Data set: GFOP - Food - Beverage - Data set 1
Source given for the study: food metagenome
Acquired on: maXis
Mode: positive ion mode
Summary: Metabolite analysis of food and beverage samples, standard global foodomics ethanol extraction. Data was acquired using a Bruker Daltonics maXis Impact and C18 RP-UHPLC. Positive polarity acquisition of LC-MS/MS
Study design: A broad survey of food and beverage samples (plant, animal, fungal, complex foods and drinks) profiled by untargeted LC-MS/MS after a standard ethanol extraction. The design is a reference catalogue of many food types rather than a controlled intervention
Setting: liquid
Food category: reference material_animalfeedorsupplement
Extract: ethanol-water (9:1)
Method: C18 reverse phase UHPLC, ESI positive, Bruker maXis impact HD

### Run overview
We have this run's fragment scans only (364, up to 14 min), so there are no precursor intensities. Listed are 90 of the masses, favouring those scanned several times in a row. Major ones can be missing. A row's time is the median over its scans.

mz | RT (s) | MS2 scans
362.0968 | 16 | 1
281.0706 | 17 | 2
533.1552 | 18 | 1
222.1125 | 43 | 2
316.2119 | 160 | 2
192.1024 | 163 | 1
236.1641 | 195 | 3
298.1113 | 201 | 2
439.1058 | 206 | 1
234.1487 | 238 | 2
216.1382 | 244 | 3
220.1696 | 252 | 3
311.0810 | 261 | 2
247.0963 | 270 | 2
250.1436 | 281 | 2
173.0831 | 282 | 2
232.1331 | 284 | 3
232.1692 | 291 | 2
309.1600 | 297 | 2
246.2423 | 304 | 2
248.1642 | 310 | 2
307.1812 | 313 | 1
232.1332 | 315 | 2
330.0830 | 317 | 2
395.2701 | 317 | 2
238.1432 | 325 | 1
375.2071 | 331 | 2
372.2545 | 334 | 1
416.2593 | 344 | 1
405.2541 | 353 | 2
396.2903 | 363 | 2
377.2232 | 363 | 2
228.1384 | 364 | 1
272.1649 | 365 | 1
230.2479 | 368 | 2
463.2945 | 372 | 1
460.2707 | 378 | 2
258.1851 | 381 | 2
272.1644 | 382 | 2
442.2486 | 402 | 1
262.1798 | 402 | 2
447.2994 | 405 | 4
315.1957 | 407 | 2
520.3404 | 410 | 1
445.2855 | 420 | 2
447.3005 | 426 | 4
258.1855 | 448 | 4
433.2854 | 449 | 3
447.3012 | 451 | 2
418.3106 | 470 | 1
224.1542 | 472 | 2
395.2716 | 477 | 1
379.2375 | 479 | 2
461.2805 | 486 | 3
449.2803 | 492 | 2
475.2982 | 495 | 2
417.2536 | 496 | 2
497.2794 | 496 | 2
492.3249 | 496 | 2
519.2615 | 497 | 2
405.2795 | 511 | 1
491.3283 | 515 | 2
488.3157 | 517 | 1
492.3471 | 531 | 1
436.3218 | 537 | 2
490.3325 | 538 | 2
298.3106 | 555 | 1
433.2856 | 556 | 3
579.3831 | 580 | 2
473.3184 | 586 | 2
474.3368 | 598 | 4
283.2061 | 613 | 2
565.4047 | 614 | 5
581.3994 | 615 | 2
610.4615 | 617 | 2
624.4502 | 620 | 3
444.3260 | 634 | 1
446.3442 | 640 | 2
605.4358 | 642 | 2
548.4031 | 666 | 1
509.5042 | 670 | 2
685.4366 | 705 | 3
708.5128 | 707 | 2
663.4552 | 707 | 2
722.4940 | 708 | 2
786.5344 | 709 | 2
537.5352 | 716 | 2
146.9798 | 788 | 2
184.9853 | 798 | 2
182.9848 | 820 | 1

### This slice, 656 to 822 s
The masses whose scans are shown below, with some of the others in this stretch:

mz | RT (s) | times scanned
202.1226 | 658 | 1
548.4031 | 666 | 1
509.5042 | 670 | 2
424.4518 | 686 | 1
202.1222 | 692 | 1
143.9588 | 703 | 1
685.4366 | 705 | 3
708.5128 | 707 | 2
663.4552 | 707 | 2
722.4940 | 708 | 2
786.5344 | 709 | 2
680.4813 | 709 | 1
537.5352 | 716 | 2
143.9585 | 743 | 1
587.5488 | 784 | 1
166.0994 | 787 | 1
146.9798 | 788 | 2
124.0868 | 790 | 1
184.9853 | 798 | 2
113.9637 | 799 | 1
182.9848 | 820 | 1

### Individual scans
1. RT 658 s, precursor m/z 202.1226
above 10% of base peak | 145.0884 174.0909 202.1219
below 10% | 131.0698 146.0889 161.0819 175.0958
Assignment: Tentatively 6-ethoxy-2,4-dimethylquinoline, CCOc1ccc2nc(C)cc(C)c2c1 (C13H15NO, [M+H]+). Confidence 0.66.
Peak assignments: 202.1219 = C13H16NO+ precursor | 174.0909 = C11H12NO+ | 145.0884 = C10H11N+•
Candidates for C13H15NO [M+H]+, with the chance of each: 6-ethoxy-2,4-dimethylquinoline, CCOc1ccc2nc(C)cc(C)c2c1: 66% | not listed: 34%

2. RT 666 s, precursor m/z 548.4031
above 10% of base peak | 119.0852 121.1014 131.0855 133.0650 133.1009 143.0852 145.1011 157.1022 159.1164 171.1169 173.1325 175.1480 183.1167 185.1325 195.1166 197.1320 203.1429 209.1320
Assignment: Fragments with one fitting formula: 173.1325 C13H17+, 171.1169 C13H15+, 159.1164 C12H15+, 145.1011 C11H13+, 143.0852 C11H11+, 133.1009 C10H13+, 131.0855 C10H11+, 121.1014 C9H13+, 119.0852 C9H11+. Formula: undetermined. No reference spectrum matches.

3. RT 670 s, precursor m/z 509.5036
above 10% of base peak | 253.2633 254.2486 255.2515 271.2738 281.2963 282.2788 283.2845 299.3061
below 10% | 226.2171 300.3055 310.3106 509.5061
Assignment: [M+H]+ of C32H64N2O2; a weak lead is N-[2-(tetradecanoylamino)ethyl]hexadecanamide, CCCCCCCCCCCCCCCC(=O)NCCNC(=O)CCCCCCCCCCCCC or something close to it. Confidence 0.50. Class: Fatty Acyls.
Peak assignments: 509.5061 = C32H65N2O2+ precursor | 310.3106 = C20H40NO+ | 299.3061 = C18H39N2O+ | 282.2788 = C18H36NO+ | 281.2963 = C18H37N2+ | 271.2738 = C16H35N2O+ | 254.2486 = C16H32NO+ | 253.2633 = C16H33N2+ | 226.2171 = C14H28NO+

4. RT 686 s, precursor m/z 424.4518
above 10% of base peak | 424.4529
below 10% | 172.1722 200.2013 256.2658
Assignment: Tentative composition C28H58NO+. A better scan would help confirm this.

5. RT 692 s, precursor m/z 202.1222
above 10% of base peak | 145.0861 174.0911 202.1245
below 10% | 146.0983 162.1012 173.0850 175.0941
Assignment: Tentative composition C13H16NO+. This spectrum alone may not be enough to confirm it. Confidence 0.72.
Peak assignments: 202.1245 = C13H16NO+ precursor | 174.0911 = C11H12NO+
Candidates for C13H15NO [M+H]+, with the chance of each: 6-ethoxy-2,4-dimethylquinoline, CCOc1ccc2nc(C)cc(C)c2c1: 17% | not listed: 83%

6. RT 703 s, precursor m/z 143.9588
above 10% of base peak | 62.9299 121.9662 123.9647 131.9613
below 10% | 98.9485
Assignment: Reads as inorganic or metal-containing ion. Confidence 0.80.

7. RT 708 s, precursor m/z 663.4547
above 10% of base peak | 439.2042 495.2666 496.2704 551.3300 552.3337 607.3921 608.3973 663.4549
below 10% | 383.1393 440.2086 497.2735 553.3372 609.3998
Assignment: [M+H]+ of Tris(2,4-di-tert-butylphenyl)phosphate (C42H63O4P); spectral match. CC(C)(C)c1ccc(OP(=O)(Oc2ccc(C(C)(C)C)cc2C(C)(C)C)Oc2ccc(C(C)(C)C)cc2C(C)(C)C)c(C(C)(C)C)c1. Belongs to Organic phosphoric acids and derivatives.
Peak assignments: 663.4549 = C42H64O4P+ precursor | 607.3921 = C38H56O4P+ | 551.3300 = C34H48O4P+ | 495.2666 = C30H40O4P+ | 439.2042 = C26H32O4P+ | 383.1393 = C22H24O4P+

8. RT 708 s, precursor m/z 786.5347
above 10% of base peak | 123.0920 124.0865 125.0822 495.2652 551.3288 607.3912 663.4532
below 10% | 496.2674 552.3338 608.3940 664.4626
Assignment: Fragments with one fitting formula: 124.0865 C6H10N3+, 123.0920 C7H11N2+. Formula: undetermined. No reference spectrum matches.

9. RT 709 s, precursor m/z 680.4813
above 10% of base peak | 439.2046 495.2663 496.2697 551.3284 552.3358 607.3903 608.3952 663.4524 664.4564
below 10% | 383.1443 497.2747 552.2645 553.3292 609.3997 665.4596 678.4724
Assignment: Elutes with scan 7, and the two masses fit one molecule, C42H63O4P, as [M+H]+ there and [M+NH4]+ here. [M+NH4]+ of C42H63O4P, probably Tris(2,4-di-tert-butylphenyl)phosphate, CC(C)(C)c1ccc(OP(=O)(Oc2ccc(C(C)(C)C)cc2C(C)(C)C)Oc2ccc(C(C)(C)C)cc2C(C)(C)C)c(C(C)(C)C)c1. Confidence 0.80. Class: Organic phosphoric acids and derivatives.
Peak assignments: 663.4524 = C42H64O4P+ | 607.3903 = C38H56O4P+ | 552.3358 = C34H49O4P+• | 551.3284 = C34H48O4P+ | 495.2663 = C30H40O4P+ | 439.2046 = C26H32O4P+
Candidates for C42H63O4P [M+NH4]+, with the chance of each: Tris(2,4-di-tert-butylphenyl)phosphate, CC(C)(C)c1ccc(OP(=O)(Oc2ccc(C(C)(C)C)cc2C(C)(C)C)Oc2ccc(C(C)(C)C)cc2C(C)(C)C)c(C(C)(C)C)c1: 80% | not listed: 20%

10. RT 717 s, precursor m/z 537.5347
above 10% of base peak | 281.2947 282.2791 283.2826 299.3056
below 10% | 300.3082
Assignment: [M+H]+ of C34H68N2O2; a weak lead is N-[2-(hexadecanoylamino)ethyl]hexadecanamide, CCCCCCCCCCCCCCCC(=O)NCCNC(=O)CCCCCCCCCCCCCCC or something close to it. Confidence 0.68. Class: Fatty Acyls.
Peak assignments: 299.3056 = C18H39N2O+ | 282.2791 = C18H36NO+ | 281.2947 = C18H37N2+

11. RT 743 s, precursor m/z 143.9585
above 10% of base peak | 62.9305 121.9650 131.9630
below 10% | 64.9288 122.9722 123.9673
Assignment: Reads as inorganic or metal-containing ion. Confidence 0.80.

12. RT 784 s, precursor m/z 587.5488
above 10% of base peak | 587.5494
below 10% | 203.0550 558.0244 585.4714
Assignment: The ion is C36H72N2NaO2+. Another ion of the same compound would help confirm this.

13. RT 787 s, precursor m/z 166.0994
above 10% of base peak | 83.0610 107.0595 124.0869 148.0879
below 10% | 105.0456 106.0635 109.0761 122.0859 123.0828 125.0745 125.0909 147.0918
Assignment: Mass differences fit H2O to 148.0879. Fragments with one fitting formula: 109.0761 C6H9N2+, 83.0610 C4H7N2+. Formula: undetermined. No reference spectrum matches.

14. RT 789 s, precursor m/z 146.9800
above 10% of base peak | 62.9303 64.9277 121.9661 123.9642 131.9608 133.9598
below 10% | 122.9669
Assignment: Reads as inorganic or metal-containing ion. Confidence 0.80.

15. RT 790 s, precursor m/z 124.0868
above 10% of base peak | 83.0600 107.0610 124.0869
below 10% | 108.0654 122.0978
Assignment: The ion is C6H10N3+. Confidence 1.00.
Peak assignments: 124.0869 = C6H10N3+ precursor | 107.0610 = C6H7N2+ | 83.0600 = C4H7N2+

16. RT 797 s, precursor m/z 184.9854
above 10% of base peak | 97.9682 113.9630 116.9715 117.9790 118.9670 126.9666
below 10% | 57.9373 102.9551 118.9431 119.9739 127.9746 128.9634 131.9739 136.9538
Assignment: Reads as inorganic or metal-containing ion. Confidence 0.80.

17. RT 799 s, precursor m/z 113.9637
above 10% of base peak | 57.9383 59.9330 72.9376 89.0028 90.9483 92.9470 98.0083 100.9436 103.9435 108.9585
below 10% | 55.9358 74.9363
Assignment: Reads as inorganic or metal-containing ion. Confidence 0.80.

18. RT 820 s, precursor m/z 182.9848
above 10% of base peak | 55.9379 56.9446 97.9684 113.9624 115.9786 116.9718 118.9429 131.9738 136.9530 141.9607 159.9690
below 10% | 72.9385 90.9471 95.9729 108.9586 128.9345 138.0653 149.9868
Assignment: Reads as inorganic or metal-containing ion. Confidence 0.80.

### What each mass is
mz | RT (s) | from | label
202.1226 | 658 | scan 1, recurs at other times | tentatively 6-ethoxy-2,4-dimethylquinoline, C13H15NO [M+H]+ (perhaps background, or a peak's tail)
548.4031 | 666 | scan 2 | unlabelled
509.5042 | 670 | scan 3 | tentatively N-[2-(tetradecanoylamino)ethyl]hexadecanamide or an isomer, C32H64N2O2 [M+H]+, usually a lab contaminant
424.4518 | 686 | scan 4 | tentatively C28H58NO+
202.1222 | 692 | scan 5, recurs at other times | tentatively C13H16NO+ (perhaps background, or a peak's tail)
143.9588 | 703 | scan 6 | probably an inorganic or metal-containing ion
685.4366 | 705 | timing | probably [M+Na]+ of the molecule that gives 663.4552 (putatively Tris(2,4-di-tert-butylphenyl)phosphate), usually a lab contaminant
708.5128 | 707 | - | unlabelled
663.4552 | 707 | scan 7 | putatively Tris(2,4-di-tert-butylphenyl)phosphate, C42H63O4P [M+H]+, usually a lab contaminant
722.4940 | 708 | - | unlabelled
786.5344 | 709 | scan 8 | unlabelled
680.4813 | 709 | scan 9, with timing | probably [M+NH4]+ of the molecule that gives 663.4552 (putatively Tris(2,4-di-tert-butylphenyl)phosphate), usually a lab contaminant
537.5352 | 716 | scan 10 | tentatively N-[2-(hexadecanoylamino)ethyl]hexadecanamide or an isomer, C34H68N2O2 [M+H]+, usually a lab contaminant
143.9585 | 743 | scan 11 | probably an inorganic or metal-containing ion
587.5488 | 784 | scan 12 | probably C36H72N2NaO2+
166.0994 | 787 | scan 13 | unlabelled
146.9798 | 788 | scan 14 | probably an inorganic or metal-containing ion
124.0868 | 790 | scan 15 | C6H10N3+
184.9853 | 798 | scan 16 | probably an inorganic or metal-containing ion
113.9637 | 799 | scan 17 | probably an inorganic or metal-containing ion
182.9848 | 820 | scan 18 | probably an inorganic or metal-containing ion

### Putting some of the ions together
- At 707 s, 3 masses probably come from one molecule, putatively Tris(2,4-di-tert-butylphenyl)phosphate (C42H63O4P), usually a lab contaminant: 663.4552 [M+H]+, 685.4366 [M+Na]+ and 680.4813 [M+NH4]+.